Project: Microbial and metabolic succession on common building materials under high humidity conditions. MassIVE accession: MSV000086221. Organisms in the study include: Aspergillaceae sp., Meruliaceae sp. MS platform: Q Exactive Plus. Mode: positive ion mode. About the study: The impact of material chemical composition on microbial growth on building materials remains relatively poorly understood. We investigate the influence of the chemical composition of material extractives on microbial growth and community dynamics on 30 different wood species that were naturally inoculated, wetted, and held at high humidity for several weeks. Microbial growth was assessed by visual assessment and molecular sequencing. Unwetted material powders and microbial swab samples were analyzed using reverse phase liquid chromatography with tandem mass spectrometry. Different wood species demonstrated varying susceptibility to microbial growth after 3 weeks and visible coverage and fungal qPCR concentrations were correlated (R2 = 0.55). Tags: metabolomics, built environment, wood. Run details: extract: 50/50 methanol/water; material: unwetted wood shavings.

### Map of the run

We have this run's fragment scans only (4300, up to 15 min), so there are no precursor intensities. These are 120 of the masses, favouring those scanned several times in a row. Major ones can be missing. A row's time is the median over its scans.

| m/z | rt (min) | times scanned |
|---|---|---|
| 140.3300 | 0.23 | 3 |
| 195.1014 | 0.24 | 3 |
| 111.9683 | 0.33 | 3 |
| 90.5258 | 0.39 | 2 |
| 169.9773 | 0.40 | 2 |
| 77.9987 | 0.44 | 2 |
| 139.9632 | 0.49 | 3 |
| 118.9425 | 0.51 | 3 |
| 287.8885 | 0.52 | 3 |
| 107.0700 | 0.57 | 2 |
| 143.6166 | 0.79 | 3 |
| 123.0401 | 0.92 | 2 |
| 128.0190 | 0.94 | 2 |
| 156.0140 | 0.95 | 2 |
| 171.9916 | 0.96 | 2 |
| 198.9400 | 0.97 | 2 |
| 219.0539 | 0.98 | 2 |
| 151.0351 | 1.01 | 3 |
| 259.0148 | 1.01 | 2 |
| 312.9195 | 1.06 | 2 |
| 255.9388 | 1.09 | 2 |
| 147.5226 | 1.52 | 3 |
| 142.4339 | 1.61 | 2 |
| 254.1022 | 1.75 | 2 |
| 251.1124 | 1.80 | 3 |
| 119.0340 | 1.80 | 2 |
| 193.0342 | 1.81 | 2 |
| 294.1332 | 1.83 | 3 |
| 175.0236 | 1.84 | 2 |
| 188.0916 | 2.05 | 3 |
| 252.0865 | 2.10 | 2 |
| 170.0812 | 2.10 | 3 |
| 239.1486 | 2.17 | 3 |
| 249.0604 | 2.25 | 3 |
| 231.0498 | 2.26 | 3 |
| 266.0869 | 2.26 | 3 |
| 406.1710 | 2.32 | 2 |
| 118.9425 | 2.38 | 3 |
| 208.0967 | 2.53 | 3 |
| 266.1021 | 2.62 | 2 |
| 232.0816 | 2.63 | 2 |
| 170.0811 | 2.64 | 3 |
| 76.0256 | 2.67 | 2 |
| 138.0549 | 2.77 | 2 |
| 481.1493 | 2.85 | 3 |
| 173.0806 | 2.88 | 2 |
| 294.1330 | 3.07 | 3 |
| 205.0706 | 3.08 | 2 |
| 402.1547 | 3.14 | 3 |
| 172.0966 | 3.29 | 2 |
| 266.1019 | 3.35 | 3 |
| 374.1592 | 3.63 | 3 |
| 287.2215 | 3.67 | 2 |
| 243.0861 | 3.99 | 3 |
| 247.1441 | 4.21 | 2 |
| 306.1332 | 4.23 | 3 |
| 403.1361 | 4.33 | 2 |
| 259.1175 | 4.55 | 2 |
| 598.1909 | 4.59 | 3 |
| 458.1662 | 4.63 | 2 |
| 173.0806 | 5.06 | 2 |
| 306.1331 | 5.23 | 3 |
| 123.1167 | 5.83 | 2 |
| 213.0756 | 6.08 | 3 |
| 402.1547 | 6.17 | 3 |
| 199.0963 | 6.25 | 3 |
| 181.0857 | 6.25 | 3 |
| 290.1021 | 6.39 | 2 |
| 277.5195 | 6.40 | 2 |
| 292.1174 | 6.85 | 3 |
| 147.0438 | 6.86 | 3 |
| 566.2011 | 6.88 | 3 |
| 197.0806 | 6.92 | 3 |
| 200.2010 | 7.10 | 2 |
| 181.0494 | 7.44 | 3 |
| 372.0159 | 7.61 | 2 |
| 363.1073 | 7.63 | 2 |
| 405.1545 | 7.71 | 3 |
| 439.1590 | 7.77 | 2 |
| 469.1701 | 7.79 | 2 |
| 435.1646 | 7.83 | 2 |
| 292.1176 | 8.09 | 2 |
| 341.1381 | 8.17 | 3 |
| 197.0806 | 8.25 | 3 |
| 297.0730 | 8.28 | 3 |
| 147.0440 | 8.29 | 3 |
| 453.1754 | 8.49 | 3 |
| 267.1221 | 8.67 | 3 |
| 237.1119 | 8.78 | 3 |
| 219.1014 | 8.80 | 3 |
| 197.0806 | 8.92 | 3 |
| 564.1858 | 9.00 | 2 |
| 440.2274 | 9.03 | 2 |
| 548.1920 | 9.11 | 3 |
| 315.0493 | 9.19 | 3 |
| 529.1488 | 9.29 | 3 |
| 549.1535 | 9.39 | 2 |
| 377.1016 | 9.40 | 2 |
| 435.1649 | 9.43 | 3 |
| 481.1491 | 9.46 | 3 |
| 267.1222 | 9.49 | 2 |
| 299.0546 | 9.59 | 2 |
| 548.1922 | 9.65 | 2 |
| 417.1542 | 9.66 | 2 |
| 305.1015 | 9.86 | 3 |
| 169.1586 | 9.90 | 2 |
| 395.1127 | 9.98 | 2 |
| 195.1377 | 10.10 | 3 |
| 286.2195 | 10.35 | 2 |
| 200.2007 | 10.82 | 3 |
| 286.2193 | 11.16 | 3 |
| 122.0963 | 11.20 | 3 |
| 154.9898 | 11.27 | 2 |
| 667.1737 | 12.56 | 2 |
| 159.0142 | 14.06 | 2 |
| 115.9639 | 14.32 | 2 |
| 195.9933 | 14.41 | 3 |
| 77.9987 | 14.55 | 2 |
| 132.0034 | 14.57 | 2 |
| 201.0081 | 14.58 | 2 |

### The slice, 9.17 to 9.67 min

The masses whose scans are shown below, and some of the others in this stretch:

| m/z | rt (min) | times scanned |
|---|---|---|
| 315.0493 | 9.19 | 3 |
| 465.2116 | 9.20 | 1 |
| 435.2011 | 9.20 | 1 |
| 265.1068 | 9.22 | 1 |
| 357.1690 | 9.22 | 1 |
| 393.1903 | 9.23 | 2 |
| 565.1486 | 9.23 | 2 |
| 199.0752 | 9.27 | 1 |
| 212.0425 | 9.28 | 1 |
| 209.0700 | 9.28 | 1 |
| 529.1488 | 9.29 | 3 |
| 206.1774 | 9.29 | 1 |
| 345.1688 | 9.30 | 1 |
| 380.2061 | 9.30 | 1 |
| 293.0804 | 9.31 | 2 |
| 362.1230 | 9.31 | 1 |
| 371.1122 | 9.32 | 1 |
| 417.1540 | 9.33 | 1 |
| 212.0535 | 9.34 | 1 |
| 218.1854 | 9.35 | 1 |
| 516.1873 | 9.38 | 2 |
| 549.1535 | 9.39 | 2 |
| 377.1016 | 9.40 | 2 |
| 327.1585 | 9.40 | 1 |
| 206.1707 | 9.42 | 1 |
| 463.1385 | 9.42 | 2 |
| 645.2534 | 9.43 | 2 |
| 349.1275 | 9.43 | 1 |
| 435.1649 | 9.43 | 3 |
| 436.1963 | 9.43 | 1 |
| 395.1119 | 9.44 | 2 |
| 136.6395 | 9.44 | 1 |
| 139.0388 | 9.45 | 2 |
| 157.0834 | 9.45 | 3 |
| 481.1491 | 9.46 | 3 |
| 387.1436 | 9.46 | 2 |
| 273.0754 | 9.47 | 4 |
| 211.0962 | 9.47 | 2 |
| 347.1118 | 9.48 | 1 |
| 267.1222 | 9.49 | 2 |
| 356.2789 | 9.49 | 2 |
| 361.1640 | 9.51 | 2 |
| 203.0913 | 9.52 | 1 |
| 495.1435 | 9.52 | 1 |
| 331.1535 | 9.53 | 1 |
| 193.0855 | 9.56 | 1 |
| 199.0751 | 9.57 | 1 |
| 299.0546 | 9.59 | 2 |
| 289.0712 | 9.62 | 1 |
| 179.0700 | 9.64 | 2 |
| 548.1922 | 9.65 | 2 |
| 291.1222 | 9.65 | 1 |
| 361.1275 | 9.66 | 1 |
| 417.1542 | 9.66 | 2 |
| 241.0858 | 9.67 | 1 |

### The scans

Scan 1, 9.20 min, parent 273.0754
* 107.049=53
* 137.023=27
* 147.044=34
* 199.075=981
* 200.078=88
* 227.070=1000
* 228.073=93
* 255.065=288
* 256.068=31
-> Likely formula C15H12O5 ([M+H]+, ion C15H13O5+).
Possible structures for C15H12O5 [M+H]+ (probability): Garbanzol, O=C1c2ccc(O)cc2OC(c2ccc(O)cc2)C1O, p=0.48 | 2,7,4'-trihydroxyisoflavanone, O=C1c2ccc(O)cc2OC(O)C1c1ccc(O)cc1, p=0.04 | other, p=0.48
Peak formulas, by exact mass: 255.065 = C15H11O4+ (loss of H2O) | 227.070 = C14H11O3+ (loss of CH2O2) | 199.075 = C13H11O2+ (loss of C2H2O3) | 107.049 = C7H7O+

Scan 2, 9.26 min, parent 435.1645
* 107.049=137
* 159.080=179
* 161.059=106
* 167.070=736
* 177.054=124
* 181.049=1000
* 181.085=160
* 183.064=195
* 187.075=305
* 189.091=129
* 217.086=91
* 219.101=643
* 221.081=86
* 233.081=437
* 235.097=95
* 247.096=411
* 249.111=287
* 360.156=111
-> Tentatively Ciwujiatone, COc1cc(C(=O)C2COC(c3cc(OC)c(O)c(OC)c3)C2CO)cc(OC)c1O or a related isomer (C22H26O9, [M+H]+).
Possible structures for C22H26O9 [M+H]+ (probability): Ciwujiatone, COc1cc(C(=O)C2COC(c3cc(OC)c(O)c(OC)c3)C2CO)cc(OC)c1O, p=0.39 | other, p=0.61
Peak formulas, by exact mass: 360.156 = C20H24O6+• | 249.111 = C14H17O4+ | 247.096 = C14H15O4+ | 235.097 = C13H15O4+ | 233.081 = C13H13O4+ | 221.081 = C12H13O4+ | 219.101 = C13H15O3+ | 217.086 = C13H13O3+ | 189.091 = C12H13O2+ | 187.075 = C12H11O2+ | 183.064 = C9H11O4+ | 181.085 = C10H13O3+ | 181.049 = C9H9O4+ | 177.054 = C10H9O3+ | 167.070 = C9H11O3+ | 161.059 = C10H9O2+ | 159.080 = C11H11O+ | 107.049 = C7H7O+

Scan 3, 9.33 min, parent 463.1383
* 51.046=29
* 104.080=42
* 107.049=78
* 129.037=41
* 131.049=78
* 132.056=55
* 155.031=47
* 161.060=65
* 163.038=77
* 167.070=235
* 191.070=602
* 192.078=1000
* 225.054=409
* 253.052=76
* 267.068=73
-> The ion is C26H23O8+.
Peak formulas, by exact mass: 225.054 = C14H9O3+ | 192.078 = C11H12O3+• | 191.070 = C11H11O3+ | 167.070 = C9H11O3+ | 163.038 = C9H7O3+ | 161.060 = C10H9O2+ | 131.049 = C9H7O+ | 107.049 = C7H7O+

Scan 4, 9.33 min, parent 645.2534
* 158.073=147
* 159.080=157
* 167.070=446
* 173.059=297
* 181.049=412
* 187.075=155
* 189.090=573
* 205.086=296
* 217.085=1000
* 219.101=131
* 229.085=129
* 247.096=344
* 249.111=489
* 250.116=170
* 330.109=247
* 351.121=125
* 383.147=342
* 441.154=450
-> Likely formula C33H40O13 ([M+H]+, ion C33H41O13+).
Possible structures for C33H40O13 [M+H]+ (probability): COc1cc(C2OCC3C(c4cc(OC)c(OC(CO)C(O)c5ccc(OC)c(O)c5OC)c(OC)c4)OCC23)cc(OC)c1O, p=0.09 | COc1cc(C(O)C(CO)Oc2c(OC)cc(C3OCC4C(c5cc(OC)c(O)c(OC)c5)OCC34)cc2OC)cc(OC)c1O, p=0.08 | other, p=0.83
Peak formulas, by exact mass: 441.154 = C24H25O8+ | 383.147 = C22H23O6+ | 351.121 = C21H19O5+ | 330.109 = C18H18O6+• | 249.111 = C14H17O4+ | 247.096 = C14H15O4+ | 229.085 = C14H13O3+ | 219.101 = C13H15O3+ | 217.085 = C13H13O3+ | 205.086 = C12H13O3+ | 189.090 = C12H13O2+ | 187.075 = C12H11O2+ | 181.049 = C9H9O4+ | 173.059 = C11H9O2+ | 167.070 = C9H11O3+ | 159.080 = C11H11O+ | 158.073 = C11H10O+•

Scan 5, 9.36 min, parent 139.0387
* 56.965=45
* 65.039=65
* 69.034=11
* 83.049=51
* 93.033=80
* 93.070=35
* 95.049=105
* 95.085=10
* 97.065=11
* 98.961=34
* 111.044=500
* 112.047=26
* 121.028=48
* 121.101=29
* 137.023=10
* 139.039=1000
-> The ion is C7H7O3+. May be an in-source fragment.
Peak formulas, by exact mass: 139.039 = precursor | 121.028 = C7H5O2+ (loss of H2O) | 111.044 = C6H7O2+ (loss of CO) | 95.049 = C6H7O+ (loss of CO2) | 93.033 = C6H5O+ (loss of CH2O2) | 83.049 = C5H7O+ (loss of C2O2) | 65.039 = C5H5+ (loss of C2H2O3)

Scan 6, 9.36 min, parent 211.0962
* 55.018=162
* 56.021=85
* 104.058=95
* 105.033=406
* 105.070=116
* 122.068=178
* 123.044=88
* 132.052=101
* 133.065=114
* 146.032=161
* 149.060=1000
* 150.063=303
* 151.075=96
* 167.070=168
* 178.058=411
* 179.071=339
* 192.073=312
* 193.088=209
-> The ion is C11H15O4+.
Peak formulas, by exact mass: 179.071 = C10H11O3+ (loss of CH4O) | 167.070 = C9H11O3+ (loss of C2H4O) | 151.075 = C9H11O2+ (loss of C2H4O2) | 149.060 = C9H9O2+ (loss of C2H6O2) | 133.065 = C9H9O+ (loss of C2H6O3) | 123.044 = C7H7O2+ (loss of C4H8O2) | 105.070 = C8H9+ | 105.033 = C7H5O+ | 55.018 = C3H3O+

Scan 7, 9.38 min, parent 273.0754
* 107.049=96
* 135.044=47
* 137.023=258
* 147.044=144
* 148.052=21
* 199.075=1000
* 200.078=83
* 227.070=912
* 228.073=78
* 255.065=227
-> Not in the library, but it fragments like Dihydrorobinetin (O=C1c2ccc(O)cc2OC(c2cc(O)c(O)c(O)c2)C1O) offset by -31.9898 = -O2. 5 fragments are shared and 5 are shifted. That gives C15H12O5 ([M+H]+). Most simply two oxygens fewer, position undetermined. The scaffold is a hypothesis.
Peak formulas, by exact mass: 255.065 = C15H11O4+ (loss of H2O) | 227.070 = C14H11O3+ (loss of CH2O2) | 199.075 = C13H11O2+ (loss of C2H2O3) | 147.044 = C9H7O2+ | 137.023 = C7H5O3+ | 135.044 = C8H7O2+ | 107.049 = C7H7O+

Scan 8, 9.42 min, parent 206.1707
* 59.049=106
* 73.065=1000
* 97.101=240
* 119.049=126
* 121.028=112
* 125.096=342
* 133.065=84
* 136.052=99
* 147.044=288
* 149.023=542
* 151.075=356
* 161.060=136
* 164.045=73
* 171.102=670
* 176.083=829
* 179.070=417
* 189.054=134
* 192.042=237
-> Formula: undetermined. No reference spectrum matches.

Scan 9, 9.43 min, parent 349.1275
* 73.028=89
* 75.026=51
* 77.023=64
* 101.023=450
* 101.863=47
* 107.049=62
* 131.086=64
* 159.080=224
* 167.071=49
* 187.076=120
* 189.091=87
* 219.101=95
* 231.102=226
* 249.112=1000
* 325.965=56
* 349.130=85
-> Tentative composition C18H21O7+. A better scan would help confirm this.
Peak formulas, by exact mass: 349.130 = precursor | 249.112 = C14H17O4+ | 231.102 = C14H15O3+ | 219.101 = C13H15O3+ | 189.091 = C12H13O2+ | 187.076 = C12H11O2+ | 167.071 = C9H11O3+ | 159.080 = C11H11O+ | 131.086 = C10H11+ | 107.049 = C7H7O+ | 101.023 = C4H5O3+ | 77.023 = C2H5O3+ | 73.028 = C3H5O2+

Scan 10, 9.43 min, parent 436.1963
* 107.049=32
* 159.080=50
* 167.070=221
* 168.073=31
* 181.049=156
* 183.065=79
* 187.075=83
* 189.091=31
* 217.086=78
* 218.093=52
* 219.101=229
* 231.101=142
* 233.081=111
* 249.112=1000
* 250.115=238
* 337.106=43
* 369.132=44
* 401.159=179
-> Likely formula C22H26O8 ([M+NH4]+, ion C22H30NO8+).
Peak formulas, by exact mass: 401.159 = C22H25O7+ (loss of H2O + NH3) | 369.132 = C21H21O6+ | 337.106 = C20H17O5+ | 249.112 = C14H17O4+ | 233.081 = C13H13O4+ | 231.101 = C14H15O3+ | 219.101 = C13H15O3+ | 217.086 = C13H13O3+ | 187.075 = C12H11O2+ | 183.065 = C9H11O4+ | 181.049 = C9H9O4+ | 167.070 = C9H11O3+ | 159.080 = C11H11O+

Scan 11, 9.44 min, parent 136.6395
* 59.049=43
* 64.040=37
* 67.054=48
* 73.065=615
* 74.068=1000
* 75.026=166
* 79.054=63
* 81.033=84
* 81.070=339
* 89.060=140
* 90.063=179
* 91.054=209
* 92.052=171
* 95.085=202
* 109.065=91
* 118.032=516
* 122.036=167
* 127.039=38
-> Formula: undetermined. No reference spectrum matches.

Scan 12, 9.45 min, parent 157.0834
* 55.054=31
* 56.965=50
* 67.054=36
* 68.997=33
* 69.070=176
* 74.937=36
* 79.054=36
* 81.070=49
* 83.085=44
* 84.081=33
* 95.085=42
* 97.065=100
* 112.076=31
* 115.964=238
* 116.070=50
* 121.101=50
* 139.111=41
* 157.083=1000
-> By mass alone: 116.070 C5H10NO2+, 112.076 C6H10NO+, 84.081 C5H10N+. Formula: undetermined. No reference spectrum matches.

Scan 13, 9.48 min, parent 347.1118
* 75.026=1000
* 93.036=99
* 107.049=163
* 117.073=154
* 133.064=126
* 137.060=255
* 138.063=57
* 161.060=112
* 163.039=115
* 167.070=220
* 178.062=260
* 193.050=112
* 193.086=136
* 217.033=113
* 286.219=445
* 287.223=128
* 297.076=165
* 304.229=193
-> Tentative composition C18H19O7+. Much of the strong signal is not assigned to this ion.

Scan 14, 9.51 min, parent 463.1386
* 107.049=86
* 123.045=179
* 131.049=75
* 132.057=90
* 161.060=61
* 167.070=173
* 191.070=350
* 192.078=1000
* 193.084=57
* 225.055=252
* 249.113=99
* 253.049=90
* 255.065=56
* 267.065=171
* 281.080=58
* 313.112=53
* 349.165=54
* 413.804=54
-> The ion is C26H23O8+.
Peak formulas, by exact mass: 281.080 = C17H13O4+ | 267.065 = C16H11O4+ | 255.065 = C15H11O4+ | 253.049 = C15H9O4+ | 225.055 = C14H9O3+ | 192.078 = C11H12O3+• | 191.070 = C11H11O3+ | 167.070 = C9H11O3+ | 161.060 = C10H9O2+ | 131.049 = C9H7O+ | 123.045 = C7H7O2+ | 107.049 = C7H7O+

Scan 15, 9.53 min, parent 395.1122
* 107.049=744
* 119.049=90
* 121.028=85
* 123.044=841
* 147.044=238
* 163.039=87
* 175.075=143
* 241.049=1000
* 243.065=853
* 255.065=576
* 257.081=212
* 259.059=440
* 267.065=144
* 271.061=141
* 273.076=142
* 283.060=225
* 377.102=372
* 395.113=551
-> The ion is C22H19O7+.
Peak formulas, by exact mass: 395.113 = precursor | 377.102 = C22H17O6+ (loss of H2O) | 283.060 = C16H11O5+ | 273.076 = C15H13O5+ | 271.061 = C15H11O5+ | 267.065 = C16H11O4+ | 259.059 = C14H11O5+ | 257.081 = C15H13O4+ | 255.065 = C15H11O4+ | 243.065 = C14H11O4+ | 241.049 = C14H9O4+ | 175.075 = C11H11O2+ | 163.039 = C9H7O3+ | 147.044 = C9H7O2+ | 123.044 = C7H7O2+ | 121.028 = C7H5O2+ | 119.049 = C8H7O+ | 107.049 = C7H7O+

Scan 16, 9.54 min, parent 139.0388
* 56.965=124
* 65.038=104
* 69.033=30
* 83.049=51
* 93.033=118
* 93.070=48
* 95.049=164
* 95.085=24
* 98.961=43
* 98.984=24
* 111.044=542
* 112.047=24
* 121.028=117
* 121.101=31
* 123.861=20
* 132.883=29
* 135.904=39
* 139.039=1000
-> The ion is C7H7O3+. May be an in-source fragment.
Peak formulas, by exact mass: 139.039 = precursor | 121.028 = C7H5O2+ (loss of H2O) | 111.044 = C6H7O2+ (loss of CO) | 95.049 = C6H7O+ (loss of CO2) | 93.033 = C6H5O+ (loss of CH2O2) | 83.049 = C5H7O+ (loss of C2O2) | 69.033 = C4H5O+ (loss of C3H2O2) | 65.038 = C5H5+ (loss of C2H2O3)

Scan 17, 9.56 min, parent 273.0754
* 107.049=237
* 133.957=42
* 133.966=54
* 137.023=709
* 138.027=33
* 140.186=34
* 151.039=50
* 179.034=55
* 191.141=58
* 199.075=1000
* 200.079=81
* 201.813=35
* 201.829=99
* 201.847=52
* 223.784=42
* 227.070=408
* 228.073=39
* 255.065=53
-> Likely formula C15H12O5 ([M+H]+, ion C15H13O5+).
Possible structures for C15H12O5 [M+H]+ (probability): Garbanzol, O=C1c2ccc(O)cc2OC(c2ccc(O)cc2)C1O, p=0.41 | 2,7,4'-trihydroxyisoflavanone, O=C1c2ccc(O)cc2OC(O)C1c1ccc(O)cc1, p=0.03 | other, p=0.56
Peak formulas, by exact mass: 255.065 = C15H11O4+ (loss of H2O) | 227.070 = C14H11O3+ (loss of CH2O2) | 199.075 = C13H11O2+ (loss of C2H2O3) | 179.034 = C9H7O4+ (loss of C6H6O) | 151.039 = C8H7O3+ | 137.023 = C7H5O3+ | 107.049 = C7H7O+

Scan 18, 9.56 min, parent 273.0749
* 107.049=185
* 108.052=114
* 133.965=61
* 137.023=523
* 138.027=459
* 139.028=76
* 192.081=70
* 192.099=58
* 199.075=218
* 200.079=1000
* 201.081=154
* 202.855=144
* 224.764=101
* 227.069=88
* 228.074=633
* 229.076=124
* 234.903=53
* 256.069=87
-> The ion is C15H13O5+. A better scan would help confirm this. Much of the strong signal is not assigned to this ion.

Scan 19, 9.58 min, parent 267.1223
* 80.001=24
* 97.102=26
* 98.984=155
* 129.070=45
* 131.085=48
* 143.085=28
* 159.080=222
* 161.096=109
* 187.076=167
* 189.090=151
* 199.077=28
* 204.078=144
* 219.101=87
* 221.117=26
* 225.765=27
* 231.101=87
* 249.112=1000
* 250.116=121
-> Likely formula C14H18O5 ([M+H]+, ion C14H19O5+).
Peak formulas, by exact mass: 249.112 = C14H17O4+ (loss of H2O) | 231.101 = C14H15O3+ (loss of 2 H2O) | 219.101 = C13H15O3+ (loss of CH4O2) | 204.078 = C12H12O3+• | 189.090 = C12H13O2+ (loss of C2H6O3) | 187.076 = C12H11O2+ | 161.096 = C11H13O+ | 159.080 = C11H11O+ | 131.085 = C10H11+ | 129.070 = C10H9+

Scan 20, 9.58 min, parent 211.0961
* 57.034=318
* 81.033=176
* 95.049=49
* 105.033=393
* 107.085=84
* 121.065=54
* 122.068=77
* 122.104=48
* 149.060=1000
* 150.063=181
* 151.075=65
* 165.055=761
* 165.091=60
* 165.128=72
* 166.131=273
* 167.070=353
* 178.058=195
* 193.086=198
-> The ion is C11H15O4+.
Peak formulas, by exact mass: 193.086 = C11H13O3+ (loss of H2O) | 167.070 = C9H11O3+ (loss of C2H4O) | 165.091 = C10H13O2+ (loss of CH2O2) | 165.055 = C9H9O3+ (loss of C2H6O) | 151.075 = C9H11O2+ (loss of C2H4O2) | 149.060 = C9H9O2+ (loss of C2H6O2) | 121.065 = C8H9O+ (loss of C3H6O3) | 107.085 = C8H11+ | 105.033 = C7H5O+ | 95.049 = C6H7O+ | 81.033 = C5H5O+ | 57.034 = C3H5O+

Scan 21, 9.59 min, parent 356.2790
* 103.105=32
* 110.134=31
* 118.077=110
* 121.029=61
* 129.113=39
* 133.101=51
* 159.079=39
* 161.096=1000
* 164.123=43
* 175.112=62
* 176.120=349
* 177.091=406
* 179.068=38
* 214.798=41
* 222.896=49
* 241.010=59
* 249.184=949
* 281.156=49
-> Tentatively 1,4-bis(2-tert-butylperoxypropan-2-yl)benzene, CC(C)(C)OOC(C)(C)c1ccc(C(C)(C)OOC(C)(C)C)cc1 (C20H34O4, [M+NH4]+).
Possible structures for C20H34O4 [M+NH4]+ (probability): 1,4-bis(2-tert-butylperoxypropan-2-yl)benzene, CC(C)(C)OOC(C)(C)c1ccc(C(C)(C)OOC(C)(C)C)cc1, p=0.56 | other, p=0.44
Peak formulas, by exact mass: 177.091 = C11H13O2+ | 176.120 = C12H16O+• | 175.112 = C12H15O+ | 161.096 = C11H13O+ | 133.101 = C10H13+ | 121.029 = C7H5O2+ | 118.077 = C9H10+•

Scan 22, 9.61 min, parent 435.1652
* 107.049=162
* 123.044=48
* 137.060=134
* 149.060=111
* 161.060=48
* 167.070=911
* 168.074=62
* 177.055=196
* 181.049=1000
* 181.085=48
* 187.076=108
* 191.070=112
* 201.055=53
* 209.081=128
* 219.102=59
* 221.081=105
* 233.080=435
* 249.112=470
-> Tentatively Ciwujiatone, COc1cc(C(=O)C2COC(c3cc(OC)c(O)c(OC)c3)C2CO)cc(OC)c1O or a related isomer (C22H26O9, [M+H]+).
Possible structures for C22H26O9 [M+H]+ (probability): Ciwujiatone, COc1cc(C(=O)C2COC(c3cc(OC)c(O)c(OC)c3)C2CO)cc(OC)c1O, p=0.39 | other, p=0.61
Peak formulas, by exact mass: 249.112 = C14H17O4+ | 233.080 = C13H13O4+ | 221.081 = C12H13O4+ | 219.102 = C13H15O3+ | 209.081 = C11H13O4+ | 201.055 = C12H9O3+ | 191.070 = C11H11O3+ | 187.076 = C12H11O2+ | 181.085 = C10H13O3+ | 181.049 = C9H9O4+ | 177.055 = C10H9O3+ | 167.070 = C9H11O3+ | 161.060 = C10H9O2+ | 149.060 = C9H9O2+ | 137.060 = C8H9O2+ | 123.044 = C7H7O2+ | 107.049 = C7H7O+

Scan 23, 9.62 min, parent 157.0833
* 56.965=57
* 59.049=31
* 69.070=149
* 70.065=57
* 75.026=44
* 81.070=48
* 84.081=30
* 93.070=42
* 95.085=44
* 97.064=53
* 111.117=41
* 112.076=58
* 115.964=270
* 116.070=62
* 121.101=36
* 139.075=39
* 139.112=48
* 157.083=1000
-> By mass alone: 116.070 C5H10NO2+, 112.076 C6H10NO+, 84.081 C5H10N+, 59.049 C3H7O+. Formula: undetermined. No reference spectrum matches.

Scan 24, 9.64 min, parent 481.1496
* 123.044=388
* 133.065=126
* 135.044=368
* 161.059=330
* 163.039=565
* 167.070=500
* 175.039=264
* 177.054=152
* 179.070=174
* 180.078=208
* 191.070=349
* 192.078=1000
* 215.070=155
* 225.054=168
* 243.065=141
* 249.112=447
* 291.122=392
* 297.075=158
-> Likely formula C26H24O9 ([M+H]+, ion C26H25O9+).
Peak formulas, by exact mass: 297.075 = C17H13O5+ | 291.122 = C16H19O5+ | 249.112 = C14H17O4+ | 243.065 = C14H11O4+ | 225.054 = C14H9O3+ | 215.070 = C13H11O3+ | 192.078 = C11H12O3+• | 191.070 = C11H11O3+ | 180.078 = C10H12O3+• | 179.070 = C10H11O3+ | 177.054 = C10H9O3+ | 175.039 = C10H7O3+ | 167.070 = C9H11O3+ | 163.039 = C9H7O3+ | 161.059 = C10H9O2+ | 135.044 = C8H7O2+ | 133.065 = C9H9O+ | 123.044 = C7H7O2+

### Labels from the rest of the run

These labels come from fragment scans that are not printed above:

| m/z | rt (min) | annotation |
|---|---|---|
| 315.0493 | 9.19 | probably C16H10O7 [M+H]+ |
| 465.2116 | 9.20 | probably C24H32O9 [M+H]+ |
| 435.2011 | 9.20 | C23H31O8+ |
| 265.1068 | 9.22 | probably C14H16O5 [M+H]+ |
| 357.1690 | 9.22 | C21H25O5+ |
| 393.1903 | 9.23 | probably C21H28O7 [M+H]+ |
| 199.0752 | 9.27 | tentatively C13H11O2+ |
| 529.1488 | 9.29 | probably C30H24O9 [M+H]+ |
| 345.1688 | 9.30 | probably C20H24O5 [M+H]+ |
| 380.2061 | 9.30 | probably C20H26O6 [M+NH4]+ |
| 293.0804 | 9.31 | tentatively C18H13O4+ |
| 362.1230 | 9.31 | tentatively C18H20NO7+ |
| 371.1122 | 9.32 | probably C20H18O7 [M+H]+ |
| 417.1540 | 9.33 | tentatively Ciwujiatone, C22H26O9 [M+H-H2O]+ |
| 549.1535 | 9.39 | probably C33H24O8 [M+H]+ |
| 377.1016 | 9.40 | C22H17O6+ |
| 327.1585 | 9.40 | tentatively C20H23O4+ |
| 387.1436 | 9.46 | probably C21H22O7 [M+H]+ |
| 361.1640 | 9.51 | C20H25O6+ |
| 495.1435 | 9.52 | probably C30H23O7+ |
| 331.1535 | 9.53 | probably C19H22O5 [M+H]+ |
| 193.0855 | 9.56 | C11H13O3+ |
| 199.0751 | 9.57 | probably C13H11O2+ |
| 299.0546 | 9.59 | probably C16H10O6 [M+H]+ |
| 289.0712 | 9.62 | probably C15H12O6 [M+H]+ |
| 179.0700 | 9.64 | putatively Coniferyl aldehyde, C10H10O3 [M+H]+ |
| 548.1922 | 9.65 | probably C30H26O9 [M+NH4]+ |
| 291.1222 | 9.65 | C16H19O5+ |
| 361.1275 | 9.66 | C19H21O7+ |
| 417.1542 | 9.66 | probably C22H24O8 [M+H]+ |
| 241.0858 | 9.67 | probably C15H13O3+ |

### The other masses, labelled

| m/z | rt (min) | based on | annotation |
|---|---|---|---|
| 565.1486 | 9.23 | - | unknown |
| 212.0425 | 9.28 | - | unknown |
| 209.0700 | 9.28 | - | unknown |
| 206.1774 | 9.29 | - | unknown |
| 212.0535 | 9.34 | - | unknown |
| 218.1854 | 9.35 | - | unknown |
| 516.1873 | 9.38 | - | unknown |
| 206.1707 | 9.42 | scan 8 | unknown |
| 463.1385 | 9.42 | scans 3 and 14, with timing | probably [M+H-H2O]+ of the molecule that gives 481.1491 (C26H24O9) |
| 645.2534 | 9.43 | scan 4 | probably C33H40O13 [M+H]+ |
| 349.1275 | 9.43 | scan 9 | tentatively C18H21O7+ |
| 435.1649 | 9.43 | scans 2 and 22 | tentatively Ciwujiatone or an isomer, C22H26O9 [M+H]+ |
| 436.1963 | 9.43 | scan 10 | probably C22H26O8 [M+NH4]+ |
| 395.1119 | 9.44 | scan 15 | C22H19O7+ |
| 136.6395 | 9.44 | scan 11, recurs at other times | unknown (perhaps background, or a peak's tail) |
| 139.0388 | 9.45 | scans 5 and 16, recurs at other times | C7H7O3+ (perhaps background, or a peak's tail) |
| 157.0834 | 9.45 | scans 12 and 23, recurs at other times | unknown (perhaps background, or a peak's tail) |
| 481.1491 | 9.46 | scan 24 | probably C26H24O9 [M+H]+ |
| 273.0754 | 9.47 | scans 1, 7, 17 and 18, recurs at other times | probably C15H12O5 [M+H]+ (perhaps background, or a peak's tail) |
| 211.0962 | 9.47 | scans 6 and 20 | C11H15O4+ |
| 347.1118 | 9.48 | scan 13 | tentatively C18H19O7+ (the spectrum may be mixed) |
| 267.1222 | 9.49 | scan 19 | probably C14H18O5 [M+H]+ |
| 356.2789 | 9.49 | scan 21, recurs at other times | tentatively 1,4-bis(2-tert-butylperoxypropan-2-yl)benzene, C20H34O4 [M+NH4]+, usually a lab contaminant (perhaps background, or a peak's tail) |
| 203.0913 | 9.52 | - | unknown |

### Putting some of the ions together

- At 9.46 min, 2 masses probably come from one molecule, C26H24O9: 481.1491 [M+H]+ and 463.1385 [M+H-H2O]+.